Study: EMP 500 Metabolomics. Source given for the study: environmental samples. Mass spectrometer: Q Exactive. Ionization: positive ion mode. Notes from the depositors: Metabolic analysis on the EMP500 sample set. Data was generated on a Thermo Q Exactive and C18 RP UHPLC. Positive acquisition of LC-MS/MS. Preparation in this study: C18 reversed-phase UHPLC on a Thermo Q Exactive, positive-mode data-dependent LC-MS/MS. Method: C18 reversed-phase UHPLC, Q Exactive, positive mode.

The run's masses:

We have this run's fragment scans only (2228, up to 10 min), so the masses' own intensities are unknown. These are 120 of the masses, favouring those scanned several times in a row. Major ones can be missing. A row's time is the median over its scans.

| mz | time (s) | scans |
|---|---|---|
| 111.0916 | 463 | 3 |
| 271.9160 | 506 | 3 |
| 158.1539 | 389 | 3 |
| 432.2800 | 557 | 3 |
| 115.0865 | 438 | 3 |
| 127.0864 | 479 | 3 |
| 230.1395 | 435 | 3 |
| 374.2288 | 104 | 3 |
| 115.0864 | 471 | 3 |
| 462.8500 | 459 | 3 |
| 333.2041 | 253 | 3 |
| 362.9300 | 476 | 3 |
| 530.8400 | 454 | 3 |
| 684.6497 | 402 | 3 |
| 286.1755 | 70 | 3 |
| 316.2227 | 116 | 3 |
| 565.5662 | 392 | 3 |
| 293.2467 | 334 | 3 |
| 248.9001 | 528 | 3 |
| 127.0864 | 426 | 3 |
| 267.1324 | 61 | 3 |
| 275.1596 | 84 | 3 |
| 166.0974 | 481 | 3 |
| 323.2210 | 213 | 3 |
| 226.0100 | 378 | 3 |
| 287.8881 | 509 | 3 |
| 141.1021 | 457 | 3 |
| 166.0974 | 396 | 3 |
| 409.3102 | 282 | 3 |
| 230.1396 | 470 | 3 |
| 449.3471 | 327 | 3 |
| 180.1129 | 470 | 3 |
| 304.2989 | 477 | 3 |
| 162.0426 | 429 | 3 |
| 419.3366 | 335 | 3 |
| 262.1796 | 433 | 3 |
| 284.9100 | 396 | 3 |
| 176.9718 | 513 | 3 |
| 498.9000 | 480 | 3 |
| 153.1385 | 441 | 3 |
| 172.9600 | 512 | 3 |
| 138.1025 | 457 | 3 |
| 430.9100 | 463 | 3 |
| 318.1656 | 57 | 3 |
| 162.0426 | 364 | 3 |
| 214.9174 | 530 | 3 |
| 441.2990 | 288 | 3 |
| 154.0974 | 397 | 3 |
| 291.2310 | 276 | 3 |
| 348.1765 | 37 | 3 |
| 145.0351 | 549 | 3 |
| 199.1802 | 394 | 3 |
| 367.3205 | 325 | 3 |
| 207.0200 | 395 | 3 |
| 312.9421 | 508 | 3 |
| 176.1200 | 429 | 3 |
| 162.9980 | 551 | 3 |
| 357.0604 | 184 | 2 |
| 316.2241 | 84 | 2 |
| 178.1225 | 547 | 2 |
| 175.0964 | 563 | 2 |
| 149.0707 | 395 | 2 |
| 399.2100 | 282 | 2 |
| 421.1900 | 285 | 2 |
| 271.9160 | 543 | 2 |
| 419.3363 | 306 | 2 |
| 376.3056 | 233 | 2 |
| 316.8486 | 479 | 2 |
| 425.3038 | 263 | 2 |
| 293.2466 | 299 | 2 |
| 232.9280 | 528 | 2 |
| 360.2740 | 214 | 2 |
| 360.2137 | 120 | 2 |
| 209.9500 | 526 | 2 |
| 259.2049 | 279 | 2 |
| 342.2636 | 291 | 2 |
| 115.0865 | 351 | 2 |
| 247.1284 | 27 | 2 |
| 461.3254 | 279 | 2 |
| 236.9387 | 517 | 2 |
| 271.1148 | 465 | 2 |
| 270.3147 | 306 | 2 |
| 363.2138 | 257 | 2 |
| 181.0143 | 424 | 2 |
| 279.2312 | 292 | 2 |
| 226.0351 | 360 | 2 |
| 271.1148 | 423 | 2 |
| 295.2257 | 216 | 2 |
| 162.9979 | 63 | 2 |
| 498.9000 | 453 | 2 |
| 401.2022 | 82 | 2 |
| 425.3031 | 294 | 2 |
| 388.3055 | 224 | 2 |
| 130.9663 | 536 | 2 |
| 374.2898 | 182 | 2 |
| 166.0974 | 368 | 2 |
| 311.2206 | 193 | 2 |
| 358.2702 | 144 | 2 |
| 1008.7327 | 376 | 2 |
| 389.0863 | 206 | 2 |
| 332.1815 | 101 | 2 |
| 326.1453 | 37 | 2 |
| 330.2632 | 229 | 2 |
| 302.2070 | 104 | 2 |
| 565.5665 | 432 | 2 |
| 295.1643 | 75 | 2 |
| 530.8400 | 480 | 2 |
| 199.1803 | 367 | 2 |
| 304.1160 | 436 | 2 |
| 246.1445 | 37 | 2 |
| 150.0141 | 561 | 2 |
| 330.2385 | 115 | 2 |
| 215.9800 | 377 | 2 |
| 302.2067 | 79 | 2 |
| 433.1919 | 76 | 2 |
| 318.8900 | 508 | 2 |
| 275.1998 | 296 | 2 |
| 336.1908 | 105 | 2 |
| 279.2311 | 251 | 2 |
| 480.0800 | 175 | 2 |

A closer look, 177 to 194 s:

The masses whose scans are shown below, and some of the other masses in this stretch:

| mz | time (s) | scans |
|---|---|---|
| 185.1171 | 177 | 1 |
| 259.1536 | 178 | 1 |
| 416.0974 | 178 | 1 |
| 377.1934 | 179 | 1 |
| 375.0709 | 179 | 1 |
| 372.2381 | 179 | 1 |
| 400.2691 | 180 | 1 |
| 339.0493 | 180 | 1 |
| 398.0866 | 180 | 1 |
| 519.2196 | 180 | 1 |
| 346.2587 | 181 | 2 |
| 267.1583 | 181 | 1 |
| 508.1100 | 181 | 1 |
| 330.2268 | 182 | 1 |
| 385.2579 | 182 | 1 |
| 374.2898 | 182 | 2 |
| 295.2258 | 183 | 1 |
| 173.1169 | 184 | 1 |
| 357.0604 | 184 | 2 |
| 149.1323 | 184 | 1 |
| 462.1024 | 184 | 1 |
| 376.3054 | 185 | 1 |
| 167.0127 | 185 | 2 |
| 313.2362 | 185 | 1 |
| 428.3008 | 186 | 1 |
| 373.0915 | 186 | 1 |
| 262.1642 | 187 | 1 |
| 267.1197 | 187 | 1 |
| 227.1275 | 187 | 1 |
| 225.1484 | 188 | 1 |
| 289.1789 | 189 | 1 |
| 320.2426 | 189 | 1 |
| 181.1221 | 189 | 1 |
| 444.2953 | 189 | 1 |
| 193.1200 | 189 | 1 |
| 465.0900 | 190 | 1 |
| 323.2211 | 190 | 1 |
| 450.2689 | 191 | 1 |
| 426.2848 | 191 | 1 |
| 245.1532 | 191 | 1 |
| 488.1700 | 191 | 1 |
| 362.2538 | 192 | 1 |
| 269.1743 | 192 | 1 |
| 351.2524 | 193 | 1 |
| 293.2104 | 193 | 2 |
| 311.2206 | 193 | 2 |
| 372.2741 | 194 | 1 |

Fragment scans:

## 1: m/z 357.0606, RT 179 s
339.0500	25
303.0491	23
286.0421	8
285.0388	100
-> Composition C18H13O8+; not identified further. Confidence 1.00.
Peak assignments: 285.0388 C15H9O6+ (C3H4O2 lost); 303.0491 C15H11O7+ (C3H2O lost); 339.0500 C18H11O7+ (H2O lost)

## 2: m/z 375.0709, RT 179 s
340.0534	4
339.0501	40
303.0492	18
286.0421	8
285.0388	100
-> Tentatively Protocetraric acid, Cc1cc(O)c(C=O)c2c1C(=O)Oc1c(CO)c(O)c(C(=O)O)c(C)c1O2 (C18H14O9, [M+H]+). Confidence 0.59.
Ranked candidates for C18H14O9 [M+H]+: Protocetraric acid, Cc1cc(O)c(C=O)c2c1C(=O)Oc1c(CO)c(O)c(C(=O)O)c(C)c1O2 0.59; other 0.41
Peak assignments: 285.0388 C15H9O6+ (C3H6O3 lost); 303.0492 C15H11O7+ (C3H4O2 lost); 339.0501 C18H11O7+ (2 H2O lost)

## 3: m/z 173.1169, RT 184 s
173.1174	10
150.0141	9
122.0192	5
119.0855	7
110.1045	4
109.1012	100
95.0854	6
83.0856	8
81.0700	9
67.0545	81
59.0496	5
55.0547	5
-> Composition C9H17O3+; not identified further. Confidence 1.00.
Peak assignments: 55.0547 C4H7+; 59.0496 C3H7O+; 67.0545 C5H7+; 81.0700 C6H9+ (C3H8O3 lost); 83.0856 C6H11+ (C3H6O3 lost); 95.0854 C7H11+ (C2H6O3 lost); 109.1012 C8H13+ (CH2O2 + H2O lost); 119.0855 C9H11+ (3 H2O lost); 173.1174 C9H17O3+ precursor

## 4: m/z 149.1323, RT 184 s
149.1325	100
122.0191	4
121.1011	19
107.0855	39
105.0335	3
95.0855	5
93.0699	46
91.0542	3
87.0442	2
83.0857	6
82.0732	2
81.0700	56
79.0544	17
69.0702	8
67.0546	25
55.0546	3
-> Composition C11H17+; not identified further. Confidence 1.00.
Peak assignments: 55.0546 C4H7+ (C7H10 lost); 67.0546 C5H7+ (C6H10 lost); 69.0702 C5H9+ (C6H8 lost); 79.0544 C6H7+ (C5H10 lost); 81.0700 C6H9+ (C5H8 lost); 83.0857 C6H11+ (C5H6 lost); 91.0542 C7H7+ (C4H10 lost); 93.0699 C7H9+ (C4H8 lost); 95.0855 C7H11+ (C4H6 lost); 107.0855 C8H11+ (C3H6 lost); 121.1011 C9H13+ (C2H4 lost); 149.1325 C11H17+ precursor

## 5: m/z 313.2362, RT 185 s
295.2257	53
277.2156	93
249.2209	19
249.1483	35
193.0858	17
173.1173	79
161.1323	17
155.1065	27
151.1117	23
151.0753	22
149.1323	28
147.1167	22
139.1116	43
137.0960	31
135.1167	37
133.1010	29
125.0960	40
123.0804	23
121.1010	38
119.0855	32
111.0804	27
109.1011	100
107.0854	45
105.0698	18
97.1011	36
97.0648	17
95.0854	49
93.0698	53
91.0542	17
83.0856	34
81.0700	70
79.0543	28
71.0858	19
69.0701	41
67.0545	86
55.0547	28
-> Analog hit: FA 18:2;O | [M+H]+ | delta +15.9949 | +O. Ion C18H33O4+, neutral C18H32O4. Suggests an extra oxygen (hydroxylated or oxidized form). Treat the relationship as a lead only.
Peak assignments: 55.0547 C4H7+; 67.0545 C5H7+; 69.0701 C5H9+; 71.0858 C5H11+; 79.0543 C6H7+; 81.0700 C6H9+; 83.0856 C6H11+; 91.0542 C7H7+; 93.0698 C7H9+; 95.0854 C7H11+; 97.0648 C6H9O+; 97.1011 C7H13+; 105.0698 C8H9+; 107.0854 C8H11+; 109.1011 C8H13+; 111.0804 C7H11O+; 119.0855 C9H11+; 121.1010 C9H13+; 123.0804 C8H11O+; 125.0960 C8H13O+; 133.1010 C10H13+; 135.1167 C10H15+; 137.0960 C9H13O+; 139.1116 C9H15O+; 147.1167 C11H15+; 149.1323 C11H17+; 151.0753 C9H11O2+; 151.1117 C10H15O+; 155.1065 C9H15O2+; 161.1323 C12H17+; 277.2156 C18H29O2+ (2 H2O lost); 295.2257 C18H31O3+ (H2O lost)

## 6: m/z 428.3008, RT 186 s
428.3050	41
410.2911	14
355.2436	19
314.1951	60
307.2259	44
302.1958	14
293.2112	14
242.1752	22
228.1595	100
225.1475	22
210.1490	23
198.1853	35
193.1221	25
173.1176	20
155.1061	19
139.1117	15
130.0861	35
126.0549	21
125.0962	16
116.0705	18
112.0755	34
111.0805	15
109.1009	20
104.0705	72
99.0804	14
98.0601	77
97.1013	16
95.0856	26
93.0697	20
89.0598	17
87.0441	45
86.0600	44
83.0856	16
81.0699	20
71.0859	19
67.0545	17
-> Ion formula probably C23H42NO6+. Confidence 0.83.
Peak assignments: 67.0545 C5H7+; 71.0859 C5H11+; 81.0699 C6H9+; 83.0856 C6H11+; 86.0600 C4H8NO+; 87.0441 C4H7O2+; 93.0697 C7H9+; 95.0856 C7H11+; 97.1013 C7H13+; 98.0601 C5H8NO+; 99.0804 C6H11O+; 104.0705 C4H10NO2+; 109.1009 C8H13+; 111.0805 C7H11O+; 112.0755 C6H10NO+; 116.0705 C5H10NO2+; 125.0962 C8H13O+; 126.0549 C6H8NO2+; 130.0861 C6H12NO2+; 139.1117 C9H15O+; 155.1061 C9H15O2+; 173.1176 C9H17O3+; 193.1221 C12H17O2+; 198.1853 C12H24NO+; 210.1490 C12H20NO2+; 225.1475 C13H21O3+; 228.1595 C12H22NO3+; 242.1752 C13H24NO3+; 293.2112 C18H29O3+; 302.1958 C15H28NO5+; 307.2259 C19H31O3+; 314.1951 C16H28NO5+; 410.2911 C23H40NO5+ (H2O lost); 428.3050 C23H42NO6+ precursor

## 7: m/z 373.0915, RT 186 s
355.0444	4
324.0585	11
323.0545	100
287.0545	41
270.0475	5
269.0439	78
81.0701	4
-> Ion C19H17O8+, likely [M+H]+ of C19H16O8; structure open. Confidence 0.95.
Ranked candidates: COCc1c(O)c(C(=O)O)c(C)c2c1OC(=O)c1c(C)ccc(C=O)c1O2 as [M+H]+ (in silico) 0.06; COCc1c(O)c(C(=O)O)c(C)c2c1OC(=O)c1c(C)cc(O)c(CO)c1O2 as [M+H-H2O]+ 0.04; other 0.90
Peak assignments: 81.0701 C6H9+; 269.0439 C15H9O5+; 287.0545 C15H11O6+ (C4H6O2 lost); 323.0545 C18H11O6+

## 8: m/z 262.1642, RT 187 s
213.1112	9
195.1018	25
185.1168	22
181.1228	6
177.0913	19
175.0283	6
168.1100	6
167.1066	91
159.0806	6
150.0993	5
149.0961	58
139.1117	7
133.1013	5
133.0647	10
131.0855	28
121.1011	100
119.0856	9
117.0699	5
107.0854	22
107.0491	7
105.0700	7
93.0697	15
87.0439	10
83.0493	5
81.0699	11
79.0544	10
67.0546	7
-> Ion C12H24NO5+, likely [M+NH4]+ of C12H20O5; structure open. Confidence 0.95.
Peak assignments: 67.0546 C5H7+; 79.0544 C6H7+; 81.0699 C6H9+; 83.0493 C5H7O+; 87.0439 C4H7O2+; 93.0697 C7H9+; 105.0700 C8H9+; 107.0491 C7H7O+; 107.0854 C8H11+; 117.0699 C9H9+; 119.0856 C9H11+; 121.1011 C9H13+; 131.0855 C10H11+; 133.0647 C9H9O+; 133.1013 C10H13+; 139.1117 C9H15O+; 149.0961 C10H13O+; 159.0806 C11H11O+; 167.1066 C10H15O2+; 177.0913 C11H13O2+; 181.1228 C11H17O2+; 185.1168 C10H17O3+ (C2H7NO2 lost); 195.1018 C11H15O3+; 213.1112 C11H17O4+

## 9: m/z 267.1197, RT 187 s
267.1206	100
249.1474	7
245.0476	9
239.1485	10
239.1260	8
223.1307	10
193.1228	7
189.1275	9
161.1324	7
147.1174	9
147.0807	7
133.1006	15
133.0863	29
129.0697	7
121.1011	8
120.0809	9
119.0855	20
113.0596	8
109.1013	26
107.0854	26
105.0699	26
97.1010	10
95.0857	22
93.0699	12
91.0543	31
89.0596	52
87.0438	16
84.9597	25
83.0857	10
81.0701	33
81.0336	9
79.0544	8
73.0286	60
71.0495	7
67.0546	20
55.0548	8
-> Elutes with scan 8, and together they fit one molecule, C12H20O5, as [M+NH4]+ there and [M+Na]+ here. From this scan alone: Neutral losses: CO to 239.1260, CO2 to 223.1307. Small ions: 133.0863 C6H13O3+, 129.0697 C10H9+, 121.1011 C9H13+, 109.1013 C8H13+, 107.0854 C8H11+, 105.0699 C8H9+, 97.1010 C7H13+, 95.0857 C7H11+, 93.0699 C7H9+, 91.0543 C7H7+, 89.0596 C4H9O2+, 87.0438 C4H7O2+, 83.0857 C6H11+, 81.0701 C6H9+, 81.0336 C5H5O+, 79.0544 C6H7+, 73.0286 C3H5O2+, 71.0495 C4H7O+, 67.0546 C5H7+, 55.0548 C4H7+. Commonly read as 133.0863 (polyethylene glycol unit), 91.0543 (benzyl or tropylium), 89.0596 (polyethylene glycol unit), though other structures fit.

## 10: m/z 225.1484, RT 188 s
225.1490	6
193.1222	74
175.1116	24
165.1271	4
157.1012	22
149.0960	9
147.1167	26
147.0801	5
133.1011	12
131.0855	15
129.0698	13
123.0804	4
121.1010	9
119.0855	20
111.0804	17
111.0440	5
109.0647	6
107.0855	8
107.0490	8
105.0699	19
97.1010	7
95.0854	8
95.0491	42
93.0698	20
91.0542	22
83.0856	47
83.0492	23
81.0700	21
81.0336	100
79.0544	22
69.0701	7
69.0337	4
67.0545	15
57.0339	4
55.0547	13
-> Composition C13H21O3+; not identified further. Confidence 1.00.
Peak assignments: 55.0547 C4H7+; 57.0339 C3H5O+; 67.0545 C5H7+; 69.0337 C4H5O+; 69.0701 C5H9+; 79.0544 C6H7+; 81.0336 C5H5O+; 81.0700 C6H9+; 83.0492 C5H7O+; 83.0856 C6H11+; 91.0542 C7H7+; 93.0698 C7H9+; 95.0491 C6H7O+; 95.0854 C7H11+; 97.1010 C7H13+; 105.0699 C8H9+; 107.0490 C7H7O+; 107.0855 C8H11+; 109.0647 C7H9O+; 111.0440 C6H7O2+; 111.0804 C7H11O+; 119.0855 C9H11+; 121.1010 C9H13+; 123.0804 C8H11O+; 129.0698 C10H9+; 131.0855 C10H11+; 133.1011 C10H13+ (C3H8O3 lost); 147.0801 C10H11O+; 147.1167 C11H15+ (C2H6O3 lost); 149.0960 C10H13O+ (C3H8O2 lost); 157.1012 C12H13+; 165.1271 C11H17O+ (C2H4O2 lost); 175.1116 C12H15O+; 193.1222 C12H17O2+ (CH4O lost); 225.1490 C13H21O3+ precursor

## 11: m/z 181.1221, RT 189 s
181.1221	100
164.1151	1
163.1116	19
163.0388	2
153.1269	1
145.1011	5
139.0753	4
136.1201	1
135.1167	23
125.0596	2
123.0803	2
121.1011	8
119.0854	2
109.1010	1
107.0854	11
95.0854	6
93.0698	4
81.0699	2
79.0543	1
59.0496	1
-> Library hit: Dihydroactinidiolide; C11H16O2; [M+H]+; CC1(C)CCCC2(C)OC(=O)C=C12. Compound class: Organoheterocyclic compounds / Benzofurans.
Peak assignments: 59.0496 C3H7O+; 79.0543 C6H7+; 81.0699 C6H9+; 93.0698 C7H9+ (C4H8O2 lost); 95.0854 C7H11+ (C4H6O2 lost); 107.0854 C8H11+ (C3H6O2 lost); 109.1010 C8H13+ (C3H4O2 lost); 119.0854 C9H11+ (C2H6O2 lost); 121.1011 C9H13+ (C2H4O2 lost); 123.0803 C8H11O+ (C3H6O lost); 125.0596 C7H9O2+ (C4H8 lost); 135.1167 C10H15+ (CH2O2 lost); 139.0753 C8H11O2+ (C3H6 lost); 145.1011 C11H13+ (2 H2O lost); 153.1269 C10H17O+ (CO lost); 163.1116 C11H15O+ (H2O lost); 181.1221 C11H17O2+ precursor

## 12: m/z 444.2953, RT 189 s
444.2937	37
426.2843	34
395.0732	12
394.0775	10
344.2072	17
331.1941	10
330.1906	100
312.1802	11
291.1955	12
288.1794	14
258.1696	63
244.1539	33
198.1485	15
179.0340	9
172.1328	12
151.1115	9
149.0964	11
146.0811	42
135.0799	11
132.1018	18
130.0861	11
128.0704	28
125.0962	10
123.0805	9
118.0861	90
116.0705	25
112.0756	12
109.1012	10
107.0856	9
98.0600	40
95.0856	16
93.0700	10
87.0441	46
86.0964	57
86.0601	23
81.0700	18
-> Composition C23H42NO7+; not identified further. Confidence 0.95.
Peak assignments: 81.0700 C6H9+; 86.0601 C4H8NO+; 86.0964 C5H12N+; 87.0441 C4H7O2+; 93.0700 C7H9+; 95.0856 C7H11+; 98.0600 C5H8NO+; 107.0856 C8H11+; 109.1012 C8H13+; 112.0756 C6H10NO+; 116.0705 C5H10NO2+; 118.0861 C5H12NO2+; 123.0805 C8H11O+; 125.0962 C8H13O+; 128.0704 C6H10NO2+; 130.0861 C6H12NO2+; 132.1018 C6H14NO2+; 135.0799 C9H11O+; 146.0811 C6H12NO3+; 149.0964 C10H13O+; 151.1115 C10H15O+; 172.1328 C9H18NO2+; 179.0340 C9H7O4+; 198.1485 C11H20NO2+; 244.1539 C12H22NO4+; 258.1696 C13H24NO4+; 288.1794 C14H26NO5+; 312.1802 C16H26NO5+; 330.1906 C16H28NO6+; 344.2072 C17H30NO6+; 426.2843 C23H40NO6+ (H2O lost); 444.2937 C23H42NO7+ precursor

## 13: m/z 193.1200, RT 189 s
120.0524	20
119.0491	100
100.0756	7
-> Ion formula probably C10H18NaO2+. Another ion of the same compound would help confirm this. Much of the strong signal is not assigned to this ion.

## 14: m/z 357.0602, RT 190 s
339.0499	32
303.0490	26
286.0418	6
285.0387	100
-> Elutes with scan 2, and together they fit one molecule, C18H14O9, as [M+H]+ there and [M+H-H2O]+ here. The ion is then C18H13O8+.
Peak assignments: 285.0387 C15H9O6+ (C3H4O2 lost); 303.0490 C15H11O7+ (C3H2O lost); 339.0499 C18H11O7+ (H2O lost)

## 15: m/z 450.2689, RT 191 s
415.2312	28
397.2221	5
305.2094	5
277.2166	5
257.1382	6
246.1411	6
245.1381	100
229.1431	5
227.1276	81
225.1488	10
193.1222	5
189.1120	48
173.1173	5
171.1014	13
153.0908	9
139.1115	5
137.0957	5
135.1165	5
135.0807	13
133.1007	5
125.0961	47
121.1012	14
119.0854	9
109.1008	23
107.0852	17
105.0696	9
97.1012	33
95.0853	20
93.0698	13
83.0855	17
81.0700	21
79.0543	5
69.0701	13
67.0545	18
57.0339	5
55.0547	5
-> Ion formula probably C21H40NO9+.
Peak assignments: 55.0547 C4H7+; 57.0339 C3H5O+; 67.0545 C5H7+; 69.0701 C5H9+; 79.0543 C6H7+; 81.0700 C6H9+; 83.0855 C6H11+; 93.0698 C7H9+; 95.0853 C7H11+; 97.1012 C7H13+; 105.0696 C8H9+; 107.0852 C8H11+; 109.1008 C8H13+; 119.0854 C9H11+; 121.1012 C9H13+; 125.0961 C8H13O+; 133.1007 C10H13+; 135.0807 C9H11O+; 135.1165 C10H15+; 137.0957 C9H13O+; 139.1115 C9H15O+; 153.0908 C9H13O2+; 171.1014 C9H15O3+; 173.1173 C9H17O3+; 189.1120 C9H17O4+; 193.1222 C12H17O2+; 225.1488 C13H21O3+; 227.1276 C12H19O4+; 229.1431 C12H21O4+; 245.1381 C12H21O5+; 257.1382 C13H21O5+; 277.2166 C18H29O2+; 305.2094 C19H29O3+; 397.2221 C21H33O7+ (2 H2O + NH3 lost); 415.2312 C21H35O8+ (H2O + NH3 lost)

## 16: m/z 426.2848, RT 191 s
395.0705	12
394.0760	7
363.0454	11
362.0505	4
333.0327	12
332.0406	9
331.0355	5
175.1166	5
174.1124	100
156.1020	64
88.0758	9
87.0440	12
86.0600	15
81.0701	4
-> Ion formula probably C23H40NO6+. Confidence 0.66.
Peak assignments: 81.0701 C6H9+; 86.0600 C4H8NO+; 87.0440 C4H7O2+; 88.0758 C4H10NO+; 156.1020 C8H14NO2+; 174.1124 C8H16NO3+

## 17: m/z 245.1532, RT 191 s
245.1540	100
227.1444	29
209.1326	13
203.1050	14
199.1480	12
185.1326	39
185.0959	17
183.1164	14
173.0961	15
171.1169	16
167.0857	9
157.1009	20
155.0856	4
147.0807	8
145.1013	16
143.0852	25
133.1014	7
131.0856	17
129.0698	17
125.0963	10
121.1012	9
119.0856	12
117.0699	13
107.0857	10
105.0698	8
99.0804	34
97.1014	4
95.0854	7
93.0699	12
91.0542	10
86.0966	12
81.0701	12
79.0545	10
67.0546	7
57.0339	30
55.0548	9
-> Neutral losses: 2 H2O to 209.1326, CH2O2 to 199.1480, C2H4O2 to 185.1326. Small ions: 171.1169 C13H15+, 157.1009 C12H13+, 155.0856 C12H11+, 145.1013 C11H13+, 143.0852 C11H11+, 133.1014 C10H13+, 131.0856 C10H11+, 129.0698 C10H9+, 125.0963 C8H13O+, 121.1012 C9H13+, 119.0856 C9H11+, 117.0699 C9H9+, 107.0857 C8H11+, 105.0698 C8H9+, 99.0804 C6H11O+, 97.1014 C7H13+, 95.0854 C7H11+, 93.0699 C7H9+, 91.0542 C7H7+, 86.0966 C5H12N+, 81.0701 C6H9+, 79.0545 C6H7+, 67.0546 C5H7+, 57.0339 C3H5O+, 55.0548 C4H7+. Commonly read as 91.0542 (benzyl or tropylium), 86.0966 (leucine or isoleucine immonium), though other structures fit.

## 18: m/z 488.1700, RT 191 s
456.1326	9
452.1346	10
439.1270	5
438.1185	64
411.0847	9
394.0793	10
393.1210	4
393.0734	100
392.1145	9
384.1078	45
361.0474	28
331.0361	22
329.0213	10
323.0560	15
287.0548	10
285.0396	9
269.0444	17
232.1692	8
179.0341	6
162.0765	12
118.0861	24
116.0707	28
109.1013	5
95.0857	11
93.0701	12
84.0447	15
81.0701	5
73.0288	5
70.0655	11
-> Small ions: 118.0861 C5H12NO2+, 116.0707 C5H10NO2+, 95.0857 C7H11+, 93.0701 C7H9+, 84.0447 C4H6NO+, 81.0701 C6H9+, 70.0655 C4H8N+.

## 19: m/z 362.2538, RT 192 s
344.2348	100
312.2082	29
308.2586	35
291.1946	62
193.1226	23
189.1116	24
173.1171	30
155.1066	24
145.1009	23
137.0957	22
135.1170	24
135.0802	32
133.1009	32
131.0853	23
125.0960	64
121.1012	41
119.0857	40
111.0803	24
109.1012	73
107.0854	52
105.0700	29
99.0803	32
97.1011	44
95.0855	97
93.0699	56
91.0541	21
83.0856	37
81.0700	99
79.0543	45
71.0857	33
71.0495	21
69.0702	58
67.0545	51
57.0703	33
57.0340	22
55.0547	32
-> Small ions: 155.1066 C9H15O2+, 145.1009 C11H13+, 135.1170 C10H15+, 133.1009 C10H13+, 131.0853 C10H11+, 125.0960 C8H13O+, 121.1012 C9H13+, 119.0857 C9H11+, 109.1012 C8H13+, 107.0854 C8H11+, 105.0700 C8H9+, 97.1011 C7H13+, 95.0855 C7H11+, 93.0699 C7H9+, 91.0541 C7H7+, 83.0856 C6H11+, 81.0700 C6H9+, 79.0543 C6H7+, 71.0857 C5H11+, 71.0495 C4H7O+, 69.0702 C5H9+, 67.0545 C5H7+, 57.0703 C4H9+, 57.0340 C3H5O+, 55.0547 C4H7+. Commonly read as 91.0541 (benzyl or tropylium), though other structures fit.

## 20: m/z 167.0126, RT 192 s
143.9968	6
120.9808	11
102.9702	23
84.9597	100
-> Reads as inorganic or metal-containing ion. Confidence 0.80.

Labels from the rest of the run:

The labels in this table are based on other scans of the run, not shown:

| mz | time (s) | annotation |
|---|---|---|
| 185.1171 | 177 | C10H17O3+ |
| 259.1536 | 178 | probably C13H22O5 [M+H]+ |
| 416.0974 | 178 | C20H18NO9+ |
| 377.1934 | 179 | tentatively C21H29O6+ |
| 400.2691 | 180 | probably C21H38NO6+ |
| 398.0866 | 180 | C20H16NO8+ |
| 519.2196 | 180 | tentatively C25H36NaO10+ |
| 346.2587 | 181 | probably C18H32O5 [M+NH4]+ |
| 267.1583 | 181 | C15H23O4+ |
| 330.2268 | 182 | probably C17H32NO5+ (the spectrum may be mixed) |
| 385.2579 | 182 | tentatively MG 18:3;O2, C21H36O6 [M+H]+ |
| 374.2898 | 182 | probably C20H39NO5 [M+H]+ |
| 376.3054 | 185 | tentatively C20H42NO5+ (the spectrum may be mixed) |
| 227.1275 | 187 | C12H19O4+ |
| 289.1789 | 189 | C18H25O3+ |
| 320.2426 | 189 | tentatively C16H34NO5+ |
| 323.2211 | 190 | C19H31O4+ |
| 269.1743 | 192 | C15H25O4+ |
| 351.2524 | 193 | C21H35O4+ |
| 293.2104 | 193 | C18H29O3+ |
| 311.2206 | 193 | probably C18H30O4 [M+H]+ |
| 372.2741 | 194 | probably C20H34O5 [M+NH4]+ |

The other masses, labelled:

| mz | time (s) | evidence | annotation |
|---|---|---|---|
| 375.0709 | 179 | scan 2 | tentatively Protocetraric acid, C18H14O9 [M+H]+ |
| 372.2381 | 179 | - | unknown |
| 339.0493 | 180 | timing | probably [M+H-2H2O]+ of the molecule that gives 375.0709 (tentatively Protocetraric acid) |
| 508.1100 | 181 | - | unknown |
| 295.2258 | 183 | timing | probably [M+H-H2O]+ of the molecule that gives 313.2362 (C18H32O4) |
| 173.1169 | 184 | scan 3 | C9H17O3+ |
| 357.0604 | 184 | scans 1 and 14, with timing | probably [M+H-H2O]+ of the molecule that gives 375.0709 (tentatively Protocetraric acid) |
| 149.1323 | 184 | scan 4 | C11H17+ |
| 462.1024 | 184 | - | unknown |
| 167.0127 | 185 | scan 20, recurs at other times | probably an inorganic or metal-containing ion (perhaps background, or a peak's tail) |
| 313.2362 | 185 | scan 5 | probably C18H32O4 [M+H]+ |
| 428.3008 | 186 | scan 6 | tentatively C23H42NO6+ |
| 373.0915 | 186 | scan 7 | probably C19H16O8 [M+H]+ |
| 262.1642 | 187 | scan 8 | probably C12H20O5 [M+NH4]+ |
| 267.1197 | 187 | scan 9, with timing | probably [M+Na]+ of the molecule that gives 262.1642 (C12H20O5) |
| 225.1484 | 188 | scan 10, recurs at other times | C13H21O3+ (perhaps background, or a peak's tail) |
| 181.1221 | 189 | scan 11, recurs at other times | putatively Dihydroactinidiolide, C11H16O2 [M+H]+ (perhaps background, or a peak's tail) |
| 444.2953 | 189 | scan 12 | C23H42NO7+ |
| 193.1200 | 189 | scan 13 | tentatively C10H18NaO2+ (the spectrum may be mixed) |
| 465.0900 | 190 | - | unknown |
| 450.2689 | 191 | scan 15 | tentatively C21H40NO9+ |
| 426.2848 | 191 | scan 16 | tentatively C23H40NO6+ |
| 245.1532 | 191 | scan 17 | unknown |
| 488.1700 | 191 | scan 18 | unknown |
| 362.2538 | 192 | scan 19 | unknown |

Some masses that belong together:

- At 179 s, 3 masses probably come from one molecule, tentatively Protocetraric acid (C18H14O9): 375.0709 [M+H]+, 357.0604 [M+H-H2O]+ and 339.0493 [M+H-2H2O]+.
- At 185 s, 2 masses probably come from one molecule, C18H32O4: 313.2362 [M+H]+ and 295.2258 [M+H-H2O]+.
- At 187 s, 2 masses probably come from one molecule, C12H20O5: 262.1642 [M+NH4]+ and 267.1197 [M+Na]+.